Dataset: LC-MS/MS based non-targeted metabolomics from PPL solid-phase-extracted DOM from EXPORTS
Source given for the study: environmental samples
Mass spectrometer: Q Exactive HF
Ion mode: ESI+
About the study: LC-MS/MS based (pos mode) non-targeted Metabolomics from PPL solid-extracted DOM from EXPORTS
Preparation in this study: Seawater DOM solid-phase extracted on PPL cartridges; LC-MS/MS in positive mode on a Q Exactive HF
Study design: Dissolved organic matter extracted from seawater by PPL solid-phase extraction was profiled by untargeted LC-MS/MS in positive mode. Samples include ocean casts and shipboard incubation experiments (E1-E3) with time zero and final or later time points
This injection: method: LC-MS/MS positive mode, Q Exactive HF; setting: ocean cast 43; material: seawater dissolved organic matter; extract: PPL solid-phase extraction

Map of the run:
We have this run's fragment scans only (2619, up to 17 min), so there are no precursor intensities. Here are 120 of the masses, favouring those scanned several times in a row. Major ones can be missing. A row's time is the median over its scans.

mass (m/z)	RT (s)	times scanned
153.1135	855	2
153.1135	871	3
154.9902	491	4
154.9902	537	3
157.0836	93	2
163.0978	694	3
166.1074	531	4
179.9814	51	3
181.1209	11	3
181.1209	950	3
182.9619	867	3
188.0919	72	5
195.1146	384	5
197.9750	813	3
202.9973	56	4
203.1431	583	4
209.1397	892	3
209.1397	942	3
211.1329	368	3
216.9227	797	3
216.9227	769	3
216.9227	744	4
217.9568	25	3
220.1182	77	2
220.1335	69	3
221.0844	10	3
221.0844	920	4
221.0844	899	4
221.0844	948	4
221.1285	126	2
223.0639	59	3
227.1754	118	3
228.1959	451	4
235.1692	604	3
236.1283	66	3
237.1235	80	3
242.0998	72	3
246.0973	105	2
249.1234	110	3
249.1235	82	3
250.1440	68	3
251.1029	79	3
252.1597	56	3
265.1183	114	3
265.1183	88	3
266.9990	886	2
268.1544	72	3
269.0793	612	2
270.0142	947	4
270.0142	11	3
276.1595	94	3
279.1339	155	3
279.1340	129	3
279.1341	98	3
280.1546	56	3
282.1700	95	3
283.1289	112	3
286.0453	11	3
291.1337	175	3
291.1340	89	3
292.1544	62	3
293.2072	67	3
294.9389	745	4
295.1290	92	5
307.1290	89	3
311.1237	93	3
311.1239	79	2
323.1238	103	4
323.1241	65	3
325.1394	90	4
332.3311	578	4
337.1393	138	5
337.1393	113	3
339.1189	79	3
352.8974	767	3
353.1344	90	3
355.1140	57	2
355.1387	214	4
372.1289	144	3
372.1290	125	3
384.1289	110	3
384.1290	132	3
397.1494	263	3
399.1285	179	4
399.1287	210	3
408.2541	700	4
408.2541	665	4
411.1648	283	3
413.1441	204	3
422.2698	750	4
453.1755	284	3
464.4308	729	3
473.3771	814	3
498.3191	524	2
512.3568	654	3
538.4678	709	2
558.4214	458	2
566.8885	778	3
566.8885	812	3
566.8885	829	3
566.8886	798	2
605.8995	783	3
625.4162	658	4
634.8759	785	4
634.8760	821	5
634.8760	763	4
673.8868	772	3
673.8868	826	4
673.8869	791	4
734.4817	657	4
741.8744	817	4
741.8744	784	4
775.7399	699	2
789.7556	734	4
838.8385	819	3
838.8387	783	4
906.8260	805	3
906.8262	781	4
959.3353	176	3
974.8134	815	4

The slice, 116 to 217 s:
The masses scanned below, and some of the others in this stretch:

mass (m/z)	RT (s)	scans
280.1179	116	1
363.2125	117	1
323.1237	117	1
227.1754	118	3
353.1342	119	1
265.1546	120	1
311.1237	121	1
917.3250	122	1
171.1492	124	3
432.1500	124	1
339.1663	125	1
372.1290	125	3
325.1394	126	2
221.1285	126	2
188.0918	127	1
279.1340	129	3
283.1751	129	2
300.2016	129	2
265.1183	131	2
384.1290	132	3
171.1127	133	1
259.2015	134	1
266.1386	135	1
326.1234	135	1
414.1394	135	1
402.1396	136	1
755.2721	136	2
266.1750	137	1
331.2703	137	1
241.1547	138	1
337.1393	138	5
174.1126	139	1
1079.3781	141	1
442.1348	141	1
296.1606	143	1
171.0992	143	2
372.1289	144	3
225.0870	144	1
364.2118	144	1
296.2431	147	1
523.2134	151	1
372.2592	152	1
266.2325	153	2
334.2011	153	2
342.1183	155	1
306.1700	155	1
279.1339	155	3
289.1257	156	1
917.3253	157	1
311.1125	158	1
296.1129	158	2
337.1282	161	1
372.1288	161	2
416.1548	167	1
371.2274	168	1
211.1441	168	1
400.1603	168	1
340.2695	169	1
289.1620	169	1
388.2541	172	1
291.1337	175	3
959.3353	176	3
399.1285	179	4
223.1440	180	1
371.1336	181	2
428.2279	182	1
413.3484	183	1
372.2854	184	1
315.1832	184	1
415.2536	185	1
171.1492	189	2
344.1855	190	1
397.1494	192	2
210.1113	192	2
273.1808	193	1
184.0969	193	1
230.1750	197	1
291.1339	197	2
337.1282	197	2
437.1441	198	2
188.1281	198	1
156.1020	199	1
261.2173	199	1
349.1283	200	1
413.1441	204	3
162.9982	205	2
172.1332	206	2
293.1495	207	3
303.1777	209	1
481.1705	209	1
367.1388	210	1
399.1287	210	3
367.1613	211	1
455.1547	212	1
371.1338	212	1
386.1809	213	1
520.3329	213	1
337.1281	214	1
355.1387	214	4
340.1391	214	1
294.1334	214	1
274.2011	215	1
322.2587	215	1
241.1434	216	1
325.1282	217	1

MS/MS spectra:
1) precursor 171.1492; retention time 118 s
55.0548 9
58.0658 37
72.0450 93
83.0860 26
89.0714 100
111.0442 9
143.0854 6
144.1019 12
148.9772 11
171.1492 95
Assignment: C9H19N2O+; most likely C9H18N2O as [M+H]+. No structure assigned.
Structure candidates for C9H18N2O [M+H]+, most likely first: 3-Cyclohexyl-1,1-dimethylurea, CN(C)C(=O)NC1CCCCC1, p=44%; not listed, p=56%
Assigned peaks: 55.0548 C4H7+; 58.0658 C3H8N+; 72.0450 C3H6NO+ (loss of C6H13N); 83.0860 C6H11+ (loss of C3H8N2O); 89.0714 C3H9N2O+ (loss of C6H10); 171.1492 C9H19N2O+ (precursor)

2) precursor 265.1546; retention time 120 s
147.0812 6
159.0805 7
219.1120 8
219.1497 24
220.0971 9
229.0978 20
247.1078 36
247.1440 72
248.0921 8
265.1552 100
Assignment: Ion formula C14H21N2O3+; adduct and structure open.
Assigned peaks: 147.0812 C10H11O+; 159.0805 C11H11O+; 219.1497 C13H19N2O+ (loss of CH2O2); 220.0971 C12H14NO3+ (loss of C2H7N); 247.1440 C14H19N2O2+ (loss of H2O); 265.1552 C14H21N2O3+ (precursor)

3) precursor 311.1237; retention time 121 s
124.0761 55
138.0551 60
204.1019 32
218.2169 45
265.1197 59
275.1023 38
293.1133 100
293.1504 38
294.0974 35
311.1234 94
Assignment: Best ion formula, uncertain: C14H19N2O6+.
Assigned peaks: 124.0761 C7H10NO+; 138.0551 C7H8NO2+; 204.1019 C12H14NO2+; 265.1197 C13H17N2O4+ (loss of CH2O2); 293.1133 C14H17N2O5+ (loss of H2O); 294.0974 C14H16NO6+ (loss of NH3); 311.1234 C14H19N2O6+ (precursor)

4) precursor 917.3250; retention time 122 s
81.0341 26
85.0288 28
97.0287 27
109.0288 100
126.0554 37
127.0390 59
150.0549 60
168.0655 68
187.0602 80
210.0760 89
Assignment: C36H57N2O25+; most likely C36H56N2O25 as [M+H]+. No structure assigned.
Assigned peaks: 81.0341 C5H5O+; 85.0288 C4H5O2+; 97.0287 C5H5O2+; 109.0288 C6H5O2+; 126.0554 C6H8NO2+; 127.0390 C6H7O3+; 150.0549 C8H8NO2+; 168.0655 C8H10NO3+; 187.0602 C8H11O5+; 210.0760 C10H12NO4+

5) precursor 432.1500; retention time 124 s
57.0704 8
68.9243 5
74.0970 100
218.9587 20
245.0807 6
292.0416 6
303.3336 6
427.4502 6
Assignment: Small ions: 74.0970 C4H12N+, 57.0704 C4H9+. No formula scored well. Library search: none.

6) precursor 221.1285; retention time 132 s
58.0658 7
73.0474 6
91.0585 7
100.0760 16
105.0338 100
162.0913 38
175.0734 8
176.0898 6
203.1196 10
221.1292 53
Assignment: C12H17N2O2+; most likely C12H16N2O2 as [M+H]+. No structure assigned. Class: Benzene and substituted derivatives.
Assigned peaks: 58.0658 C3H8N+; 100.0760 C5H10NO+; 105.0338 C7H5O+; 162.0913 C10H12NO+ (loss of C2H5NO); 221.1292 C12H17N2O2+ (precursor)

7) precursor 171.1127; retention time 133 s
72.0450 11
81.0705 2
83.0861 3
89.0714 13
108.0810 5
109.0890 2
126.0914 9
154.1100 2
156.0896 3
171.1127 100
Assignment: Ion formula C8H15N2O2+; adduct and structure open.
Assigned peaks: 72.0450 C3H6NO+ (loss of C5H9NO); 81.0705 C6H9+ (loss of C2H6N2O2); 83.0861 C6H11+ (loss of C2H4N2O2); 89.0714 C3H9N2O+ (loss of C5H6O); 108.0810 C7H10N+ (loss of CH5NO2); 126.0914 C7H12NO+ (loss of CH3NO); 171.1127 C8H15N2O2+ (precursor)

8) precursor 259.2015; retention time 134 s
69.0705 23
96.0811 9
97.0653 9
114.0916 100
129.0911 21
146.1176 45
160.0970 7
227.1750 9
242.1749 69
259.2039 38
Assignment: C13H27N2O3+; most likely C13H26N2O3 as [M+H]+. No structure assigned. Class: Fatty Acyls.
Structure candidates for C13H26N2O3 [M+H]+, most likely first: methyl 6-(6-aminohexanoylamino)hexanoate, COC(=O)CCCCCNC(=O)CCCCCN (in silico), p=14%; not listed, p=86%
Assigned peaks: 69.0705 C5H9+; 96.0811 C6H10N+; 97.0653 C6H9O+; 114.0916 C6H12NO+; 129.0911 C7H13O2+; 146.1176 C7H16NO2+; 160.0970 C7H14NO3+ (loss of C6H13N); 242.1749 C13H24NO3+ (loss of NH3); 259.2039 C13H27N2O3+ (precursor)

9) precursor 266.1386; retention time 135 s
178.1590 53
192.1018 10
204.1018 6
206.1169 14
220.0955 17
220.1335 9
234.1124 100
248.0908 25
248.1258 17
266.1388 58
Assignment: Ion formula C14H20NO4+; adduct and structure open. This scan alone may not settle the call.
Assigned peaks: 178.1590 C12H20N+ (loss of C2O4); 192.1018 C11H14NO2+ (loss of C3H6O2); 204.1018 C12H14NO2+ (loss of C2H6O2); 220.1335 C13H18NO2+ (loss of CH2O2); 234.1124 C13H16NO3+ (loss of CH4O); 266.1388 C14H20NO4+ (precursor)

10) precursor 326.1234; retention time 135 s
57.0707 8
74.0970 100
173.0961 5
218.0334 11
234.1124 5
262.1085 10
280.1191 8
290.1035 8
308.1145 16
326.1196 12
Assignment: C15H20NO7+; most likely C15H19NO7 as [M+H]+. No structure assigned.
Assigned peaks: 57.0707 C4H9+; 74.0970 C4H12N+; 173.0961 C12H13O+; 234.1124 C13H16NO3+ (loss of C2H4O4); 262.1085 C14H16NO4+ (loss of CH2O2 + H2O); 280.1191 C14H18NO5+ (loss of CH2O2); 290.1035 C15H16NO5+ (loss of 2 H2O); 308.1145 C15H18NO6+ (loss of H2O)

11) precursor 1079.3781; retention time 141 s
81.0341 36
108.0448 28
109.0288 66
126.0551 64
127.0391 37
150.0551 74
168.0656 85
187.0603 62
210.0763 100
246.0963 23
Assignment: Small ions: 168.0656 C8H10NO3+, 150.0551 C8H8NO2+, 127.0391 C6H7O3+, 126.0551 C6H8NO2+, 109.0288 C6H5O2+, 108.0448 C6H6NO+, 81.0341 C5H5O+. No formula scored well. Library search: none.

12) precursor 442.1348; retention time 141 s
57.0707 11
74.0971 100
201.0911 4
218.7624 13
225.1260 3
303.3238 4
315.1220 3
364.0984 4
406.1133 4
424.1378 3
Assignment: Small ions: 74.0971 C4H12N+. Formula candidates: C19H24NO11+, score 0.59; C23H25ClN3O2S+, score 0.39. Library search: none.

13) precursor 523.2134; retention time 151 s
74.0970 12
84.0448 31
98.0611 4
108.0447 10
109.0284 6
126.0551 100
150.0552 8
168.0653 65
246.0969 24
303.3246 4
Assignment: Ion formula C21H35N2O13+; adduct and structure open. Class: Organooxygen compounds.
Assigned peaks: 74.0970 C4H12N+; 84.0448 C4H6NO+; 98.0611 C5H8NO+; 108.0447 C6H6NO+; 109.0284 C6H5O2+; 126.0551 C6H8NO2+; 150.0552 C8H8NO2+; 168.0653 C8H10NO3+

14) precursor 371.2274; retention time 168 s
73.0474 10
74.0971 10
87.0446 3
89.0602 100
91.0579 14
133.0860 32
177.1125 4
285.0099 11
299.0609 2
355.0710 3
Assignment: [M+H]+ of C16H34O9, probably Octaethylene glycol, OCCOCCOCCOCCOCCOCCOCCOCCO.
Structure candidates for C16H34O9 [M+H]+, most likely first: Octaethylene glycol, OCCOCCOCCOCCOCCOCCOCCOCCO, p=74%; not listed, p=26%
Assigned peaks: 89.0602 C4H9O2+ from *CCOCCO; 133.0860 C6H13O3+ from *CCOCCOCCO; 177.1125 C8H17O4+ from *CCOCCOCCOCCO

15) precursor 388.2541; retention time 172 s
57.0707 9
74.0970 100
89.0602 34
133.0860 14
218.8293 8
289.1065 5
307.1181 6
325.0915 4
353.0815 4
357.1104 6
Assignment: Appears at about the same time as scan 14, and together they fit one molecule, C16H34O9, as [M+H]+ there and [M+NH4]+ here. That would make the ion C16H38NO9+.
Assigned peaks: 57.0707 C4H9+; 89.0602 C4H9O2+; 133.0860 C6H13O3+

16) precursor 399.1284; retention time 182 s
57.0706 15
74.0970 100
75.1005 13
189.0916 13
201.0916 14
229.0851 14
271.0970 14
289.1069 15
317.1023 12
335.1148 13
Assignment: C18H23O10+; most likely C18H22O10 as [M+H]+. No structure assigned.

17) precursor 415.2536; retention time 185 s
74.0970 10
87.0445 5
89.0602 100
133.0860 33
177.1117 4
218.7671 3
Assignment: [M+H]+ of C18H38O10: Nonaethylene glycol, OCCOCCOCCOCCOCCOCCOCCOCCOCCO. Class: Organooxygen compounds.
Structure candidates for C18H38O10 [M+H]+, most likely first: Nonaethylene glycol, OCCOCCOCCOCCOCCOCCOCCOCCOCCO, p=91%; not listed, p=9%
Assigned peaks: 87.0445 C4H7O2+; 89.0602 C4H9O2+ from *CCOCCO; 133.0860 C6H13O3+ from *CCOCCOCCO; 177.1117 C8H17O4+ from *CCOCCOCCOCCO

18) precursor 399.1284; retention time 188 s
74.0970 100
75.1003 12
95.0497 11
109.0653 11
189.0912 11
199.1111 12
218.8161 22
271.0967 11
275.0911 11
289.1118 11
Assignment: Best ion formula, uncertain: C18H23O10+. This scan alone may not settle the call. Some main peaks are unassigned, so the spectrum may be mixed.

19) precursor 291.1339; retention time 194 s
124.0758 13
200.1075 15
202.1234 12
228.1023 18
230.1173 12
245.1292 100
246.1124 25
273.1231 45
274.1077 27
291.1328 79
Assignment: Losses from the precursor: NH3 to 274.1077, H2O to 273.1231, CH3NO to 246.1124, CH2O2 to 245.1292. Small ions: 124.0758 C7H10NO+. No formula scored well. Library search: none.

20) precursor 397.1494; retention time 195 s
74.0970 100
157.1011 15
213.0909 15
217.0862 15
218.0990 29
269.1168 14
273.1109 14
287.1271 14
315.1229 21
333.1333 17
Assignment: C19H25O9+; most likely C19H24O9 as [M+H]+. No structure assigned.
Assigned peaks: 157.1011 C12H13+; 213.0909 C14H13O2+; 217.0862 C13H13O3+; 315.1229 C18H19O5+; 333.1333 C18H21O6+ (loss of CH2O2 + H2O)

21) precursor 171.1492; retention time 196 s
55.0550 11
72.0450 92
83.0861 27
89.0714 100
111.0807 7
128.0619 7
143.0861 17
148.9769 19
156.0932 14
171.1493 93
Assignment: [M+H]+ of C9H18N2O; best candidate, uncertain: 3-Cyclohexyl-1,1-dimethylurea, CN(C)C(=O)NC1CCCCC1.
Structure candidates for C9H18N2O [M+H]+, most likely first: 3-Cyclohexyl-1,1-dimethylurea, CN(C)C(=O)NC1CCCCC1, p=55%; not listed, p=45%
Assigned peaks: 55.0550 C4H7+; 72.0450 C3H6NO+ (loss of C6H13N); 83.0861 C6H11+ (loss of C3H8N2O); 89.0714 C3H9N2O+ (loss of C6H10); 111.0807 C7H11O+ (loss of C2H8N2); 171.1493 C9H19N2O+ (precursor)

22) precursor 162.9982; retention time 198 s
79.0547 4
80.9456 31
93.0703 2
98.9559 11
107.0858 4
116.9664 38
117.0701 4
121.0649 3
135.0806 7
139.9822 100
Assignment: Likely inorganic or metal-containing ion. This scan alone may not settle the call.

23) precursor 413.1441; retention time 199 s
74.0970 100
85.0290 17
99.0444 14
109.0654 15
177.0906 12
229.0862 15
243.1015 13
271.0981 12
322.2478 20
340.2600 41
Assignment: Best ion formula, uncertain: C19H25O10+.

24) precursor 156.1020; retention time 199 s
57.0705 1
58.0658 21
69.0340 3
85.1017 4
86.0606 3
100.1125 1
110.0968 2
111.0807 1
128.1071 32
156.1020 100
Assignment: C8H14NO2+; most likely C8H13NO2 as [M+H]+. No structure assigned.
Structure candidates for C8H13NO2 [M+H]+, most likely first: 3,3,4,4-tetramethylpyrrolidine-2,5-dione, CC1(C)C(=O)NC(=O)C1(C)C, p=12%; 3-methyl-4-propan-2-ylpyrrolidine-2,5-dione, CC(C)C1C(=O)NC(=O)C1C, p=3%; not listed, p=85%
Assigned peaks: 58.0658 C3H8N+ (loss of C5H6O2); 69.0340 C4H5O+ (loss of C4H9NO); 85.1017 C6H13+ (loss of C2HNO2); 86.0606 C4H8NO+ (loss of C4H6O); 110.0968 C7H12N+ (loss of CH2O2); 111.0807 C7H11O+ (loss of CH3NO); 128.1071 C7H14NO+ (loss of CO); 156.1020 C8H14NO2+ (precursor)

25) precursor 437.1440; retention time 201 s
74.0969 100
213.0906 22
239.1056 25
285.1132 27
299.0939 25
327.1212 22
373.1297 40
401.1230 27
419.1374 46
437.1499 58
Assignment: Best ion formula, uncertain: C21H25O10+. This scan alone may not settle the call.

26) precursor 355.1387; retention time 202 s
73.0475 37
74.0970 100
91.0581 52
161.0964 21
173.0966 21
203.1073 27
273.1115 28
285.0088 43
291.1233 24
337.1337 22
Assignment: C17H23O8+; most likely C17H22O8 as [M+H]+. No structure assigned.
Assigned peaks: 161.0964 C11H13O+; 173.0966 C12H13O+; 203.1073 C13H15O2+; 291.1233 C16H19O5+ (loss of CH2O2 + H2O)

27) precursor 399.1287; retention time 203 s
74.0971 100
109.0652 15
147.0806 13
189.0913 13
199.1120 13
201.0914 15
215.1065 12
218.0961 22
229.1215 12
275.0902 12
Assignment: C18H23O10+; most likely C18H22O10 as [M+H]+. No structure assigned.
Assigned peaks: 109.0652 C7H9O+; 147.0806 C10H11O+; 189.0913 C12H13O2+; 199.1120 C14H15O+; 201.0914 C13H13O2+; 215.1065 C14H15O2+

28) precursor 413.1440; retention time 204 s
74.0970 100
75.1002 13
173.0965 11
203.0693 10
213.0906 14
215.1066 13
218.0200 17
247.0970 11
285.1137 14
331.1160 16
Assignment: Ion formula C19H25O10+; adduct and structure open. This scan alone may not settle the call. Some main peaks are unassigned, so the spectrum may be mixed.

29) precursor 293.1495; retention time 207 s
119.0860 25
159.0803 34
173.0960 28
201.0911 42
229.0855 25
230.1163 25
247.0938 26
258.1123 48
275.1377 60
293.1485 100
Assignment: Losses from the precursor: H2O + NH3 to 258.1123. Small ions: 119.0860 C9H11+. No formula scored well. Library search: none.

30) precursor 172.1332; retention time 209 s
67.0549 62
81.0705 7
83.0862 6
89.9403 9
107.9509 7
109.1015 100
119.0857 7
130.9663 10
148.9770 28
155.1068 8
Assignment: C9H18NO2+; most likely C9H14O2 as [M+NH4]+. No structure assigned.
Assigned peaks: 67.0549 C5H7+; 81.0705 C6H9+ (loss of C3H9NO2); 83.0862 C6H11+ (loss of C3H7NO2); 109.1015 C8H13+ (loss of CH5NO2); 119.0857 C9H11+ (loss of 2 H2O + NH3); 155.1068 C9H15O2+ (loss of NH3)

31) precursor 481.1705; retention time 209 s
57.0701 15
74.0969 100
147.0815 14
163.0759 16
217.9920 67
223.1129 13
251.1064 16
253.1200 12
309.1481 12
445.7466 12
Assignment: Small ions: 74.0969 C4H12N+, 57.0701 C4H9+. No formula scored well. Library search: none.

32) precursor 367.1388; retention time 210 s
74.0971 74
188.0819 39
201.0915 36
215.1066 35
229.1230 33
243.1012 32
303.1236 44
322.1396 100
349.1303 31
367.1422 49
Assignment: Losses from the precursor: H2O to 349.1303, CH2O2 + H2O to 303.1236. Small ions: 74.0971 C4H12N+. No formula scored well. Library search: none.

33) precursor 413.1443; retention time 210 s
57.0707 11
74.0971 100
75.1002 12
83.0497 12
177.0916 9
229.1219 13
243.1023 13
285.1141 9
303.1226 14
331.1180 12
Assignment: Best ion formula, uncertain: C19H25O10+. Some main peaks are unassigned, so the spectrum may be mixed.

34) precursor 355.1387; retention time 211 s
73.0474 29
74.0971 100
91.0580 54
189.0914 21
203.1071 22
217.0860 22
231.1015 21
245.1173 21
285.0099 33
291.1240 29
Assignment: C17H23O8+; most likely C17H22O8 as [M+H]+. No structure assigned.
Assigned peaks: 189.0914 C12H13O2+; 203.1071 C13H15O2+; 217.0860 C13H13O3+; 231.1015 C14H15O3+; 245.1173 C15H17O3+; 291.1240 C16H19O5+ (loss of CH2O2 + H2O)

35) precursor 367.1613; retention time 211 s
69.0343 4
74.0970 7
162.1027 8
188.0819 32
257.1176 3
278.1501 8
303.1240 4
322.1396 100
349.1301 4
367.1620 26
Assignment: Losses from the precursor: CH3NO to 322.1396. Small ions: 162.1027 C9H12N3+, 74.0970 C4H12N+. Formula candidates: C16H23N4O6+, score 0.35. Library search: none.

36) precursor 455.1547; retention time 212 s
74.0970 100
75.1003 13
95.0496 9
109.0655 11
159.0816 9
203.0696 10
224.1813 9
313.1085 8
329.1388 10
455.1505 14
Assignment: Best ion formula, uncertain: C21H27O11+. Another ion of the same compound would help confirm this. Some main peaks are unassigned, so the spectrum may be mixed.

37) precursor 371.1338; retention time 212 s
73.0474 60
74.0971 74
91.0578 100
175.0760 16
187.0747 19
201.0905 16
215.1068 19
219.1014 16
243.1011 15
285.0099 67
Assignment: C17H23O9+; most likely C17H22O9 as [M+H]+. No structure assigned.

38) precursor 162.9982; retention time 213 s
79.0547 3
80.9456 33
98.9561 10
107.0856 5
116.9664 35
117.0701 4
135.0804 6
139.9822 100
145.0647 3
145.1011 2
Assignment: Likely inorganic or metal-containing ion. This scan alone may not settle the call.

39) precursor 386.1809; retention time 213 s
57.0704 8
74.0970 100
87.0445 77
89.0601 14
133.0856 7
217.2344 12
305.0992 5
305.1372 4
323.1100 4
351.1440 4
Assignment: Best ion formula, uncertain: C18H28NO8+. This scan alone may not settle the call.
Assigned peaks: 57.0704 C4H9+; 74.0970 C4H12N+; 87.0445 C4H7O2+; 89.0601 C4H9O2+; 133.0856 C6H13O3+

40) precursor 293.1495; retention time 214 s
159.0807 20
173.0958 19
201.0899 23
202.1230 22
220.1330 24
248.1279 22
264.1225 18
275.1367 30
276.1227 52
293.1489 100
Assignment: Best ion formula, uncertain: C15H21N2O4+.
Structure candidates for C15H20N2O4 [M+H]+, most likely first: Bripiodionen, CC(C)C1OC(=C2C(=O)C(CC(N)=O)N=C2O)C=CC1C, p=19%; Epiderstatin, CC1CC(C)C(O)=NC1=CC(=O)CC1CC(=O)N=C(O)C1, p=9%; not listed, p=72%
Assigned peaks: 159.0807 C11H11O+; 173.0958 C12H13O+; 202.1230 C13H16NO+ (loss of C2H5NO3); 220.1330 C13H18NO2+ (loss of C2H3NO2); 248.1279 C14H18NO3+ (loss of CH3NO); 293.1489 C15H21N2O4+ (precursor)

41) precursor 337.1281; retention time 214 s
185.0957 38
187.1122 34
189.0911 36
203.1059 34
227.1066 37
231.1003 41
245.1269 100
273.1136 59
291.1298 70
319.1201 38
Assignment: Comes out with scan 26, and the two masses fit one molecule, C17H22O8, as [M+H]+ there and [M+H-H2O]+ here. Going by this scan only: Losses from the precursor: CH2O2 + H2O to 273.1136. No formula scored well. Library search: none.

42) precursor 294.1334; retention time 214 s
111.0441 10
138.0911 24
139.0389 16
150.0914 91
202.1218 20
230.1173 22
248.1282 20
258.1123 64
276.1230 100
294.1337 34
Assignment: C15H20NO5+; most likely C15H19NO5 as [M+H]+. No structure assigned.
Assigned peaks: 111.0441 C6H7O2+; 138.0911 C8H12NO+; 139.0389 C7H7O3+; 150.0914 C9H12NO+; 230.1173 C14H16NO2+ (loss of CH2O2 + H2O); 248.1282 C14H18NO3+ (loss of CH2O2); 258.1123 C15H16NO3+ (loss of 2 H2O); 276.1230 C15H18NO4+ (loss of H2O); 294.1337 C15H20NO5+ (precursor)

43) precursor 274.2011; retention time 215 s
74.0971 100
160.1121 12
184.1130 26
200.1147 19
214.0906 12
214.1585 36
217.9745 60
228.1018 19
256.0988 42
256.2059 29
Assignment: Small ions: 74.0971 C4H12N+. No formula scored well. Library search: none.

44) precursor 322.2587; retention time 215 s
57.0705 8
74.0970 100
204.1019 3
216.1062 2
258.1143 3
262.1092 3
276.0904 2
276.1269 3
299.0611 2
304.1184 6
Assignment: Best ion formula, uncertain: C16H36NO5+.
Assigned peaks: 57.0705 C4H9+

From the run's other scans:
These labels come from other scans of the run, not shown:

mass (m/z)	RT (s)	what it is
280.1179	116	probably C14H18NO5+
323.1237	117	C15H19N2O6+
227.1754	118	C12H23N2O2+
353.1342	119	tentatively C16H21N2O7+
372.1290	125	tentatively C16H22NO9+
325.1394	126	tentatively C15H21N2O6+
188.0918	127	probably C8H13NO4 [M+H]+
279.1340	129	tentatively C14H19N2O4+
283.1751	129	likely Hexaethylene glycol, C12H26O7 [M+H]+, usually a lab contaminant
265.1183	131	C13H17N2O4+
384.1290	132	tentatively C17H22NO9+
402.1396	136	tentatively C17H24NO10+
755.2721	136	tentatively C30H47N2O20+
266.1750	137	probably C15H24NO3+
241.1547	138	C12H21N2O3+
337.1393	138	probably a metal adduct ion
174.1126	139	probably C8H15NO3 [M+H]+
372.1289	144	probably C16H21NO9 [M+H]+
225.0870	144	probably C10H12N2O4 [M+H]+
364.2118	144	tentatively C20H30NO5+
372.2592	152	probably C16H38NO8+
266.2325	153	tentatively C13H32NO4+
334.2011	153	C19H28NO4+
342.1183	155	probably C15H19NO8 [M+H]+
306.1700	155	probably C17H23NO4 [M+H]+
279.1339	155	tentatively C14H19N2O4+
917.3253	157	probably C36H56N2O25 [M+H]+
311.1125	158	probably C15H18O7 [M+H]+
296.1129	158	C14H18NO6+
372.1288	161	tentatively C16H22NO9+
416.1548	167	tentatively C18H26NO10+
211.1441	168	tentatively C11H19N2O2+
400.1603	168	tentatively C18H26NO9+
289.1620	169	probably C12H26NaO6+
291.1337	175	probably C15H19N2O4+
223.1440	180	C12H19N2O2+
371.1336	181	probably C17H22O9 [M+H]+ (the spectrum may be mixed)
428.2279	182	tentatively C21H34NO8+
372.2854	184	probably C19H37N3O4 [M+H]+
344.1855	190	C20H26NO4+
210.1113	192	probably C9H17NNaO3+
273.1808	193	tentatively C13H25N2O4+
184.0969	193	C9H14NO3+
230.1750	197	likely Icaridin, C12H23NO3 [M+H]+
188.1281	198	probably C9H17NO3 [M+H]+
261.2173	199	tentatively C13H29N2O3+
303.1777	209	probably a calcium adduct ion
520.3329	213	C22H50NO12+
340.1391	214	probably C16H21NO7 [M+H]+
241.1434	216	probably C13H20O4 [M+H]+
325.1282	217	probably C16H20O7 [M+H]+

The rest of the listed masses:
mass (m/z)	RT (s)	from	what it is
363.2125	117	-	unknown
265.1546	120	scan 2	C14H21N2O3+
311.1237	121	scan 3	tentatively C14H19N2O6+
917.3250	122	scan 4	probably C36H56N2O25 [M+H]+
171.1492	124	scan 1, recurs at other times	probably C9H18N2O [M+H]+ (perhaps background, or a peak's tail)
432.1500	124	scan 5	unknown
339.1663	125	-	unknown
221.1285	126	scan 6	probably C12H16N2O2 [M+H]+
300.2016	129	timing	probably [M+NH4]+ of the molecule that gives 283.1751 (likely Hexaethylene glycol), usually a lab contaminant
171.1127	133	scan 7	C8H15N2O2+
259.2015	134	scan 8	probably C13H26N2O3 [M+H]+
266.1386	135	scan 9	probably C14H20NO4+
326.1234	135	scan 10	probably C15H19NO7 [M+H]+
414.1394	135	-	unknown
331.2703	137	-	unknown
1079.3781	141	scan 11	unknown
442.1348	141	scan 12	unknown
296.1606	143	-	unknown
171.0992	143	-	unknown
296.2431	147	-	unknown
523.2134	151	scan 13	C21H35N2O13+
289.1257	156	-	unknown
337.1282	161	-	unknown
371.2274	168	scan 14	likely Octaethylene glycol, C16H34O9 [M+H]+, usually a lab contaminant
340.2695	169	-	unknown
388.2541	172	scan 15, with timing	probably [M+NH4]+ of the molecule that gives 371.2274 (likely Octaethylene glycol), usually a lab contaminant
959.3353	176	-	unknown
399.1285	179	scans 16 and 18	probably C18H22O10 [M+H]+
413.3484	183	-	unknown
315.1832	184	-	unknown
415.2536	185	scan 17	Nonaethylene glycol, C18H38O10 [M+H]+, usually a lab contaminant
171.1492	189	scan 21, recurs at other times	tentatively 3-Cyclohexyl-1,1-dimethylurea, C9H18N2O [M+H]+ (perhaps background, or a peak's tail)
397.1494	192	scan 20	probably C19H24O9 [M+H]+
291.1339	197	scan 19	unknown
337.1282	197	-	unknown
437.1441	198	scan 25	tentatively C21H25O10+
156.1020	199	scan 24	probably C8H13NO2 [M+H]+
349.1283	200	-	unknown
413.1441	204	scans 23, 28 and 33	tentatively C19H25O10+
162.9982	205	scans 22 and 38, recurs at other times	probably an inorganic or metal-containing ion (perhaps background, or a peak's tail)
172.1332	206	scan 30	probably C9H14O2 [M+NH4]+
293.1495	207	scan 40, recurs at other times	tentatively C15H21N2O4+ (perhaps background, or a peak's tail)
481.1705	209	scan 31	unknown
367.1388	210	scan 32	unknown
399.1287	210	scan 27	probably C18H22O10 [M+H]+
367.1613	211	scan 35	unknown
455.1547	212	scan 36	tentatively C21H27O11+ (the spectrum may be mixed)
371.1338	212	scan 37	probably C17H22O9 [M+H]+
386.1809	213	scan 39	tentatively C18H28NO8+
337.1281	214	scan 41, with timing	probably [M+H-H2O]+ of the molecule that gives 355.1387 (C17H22O8)
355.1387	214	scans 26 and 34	probably C17H22O8 [M+H]+
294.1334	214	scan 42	probably C15H19NO5 [M+H]+
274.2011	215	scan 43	unknown
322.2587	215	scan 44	tentatively C16H36NO5+

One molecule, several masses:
- At 129 s, 2 masses probably come from one molecule, likely Hexaethylene glycol (C12H26O7), usually a lab contaminant: 283.1751 [M+H]+ and 300.2016 [M+NH4]+.
- At 168 s, 2 masses probably come from one molecule, likely Octaethylene glycol (C16H34O9), usually a lab contaminant: 371.2274 [M+H]+ and 388.2541 [M+NH4]+.
- At 214 s, 2 masses probably come from one molecule, C17H22O8: 355.1387 [M+H]+ and 337.1281 [M+H-H2O]+.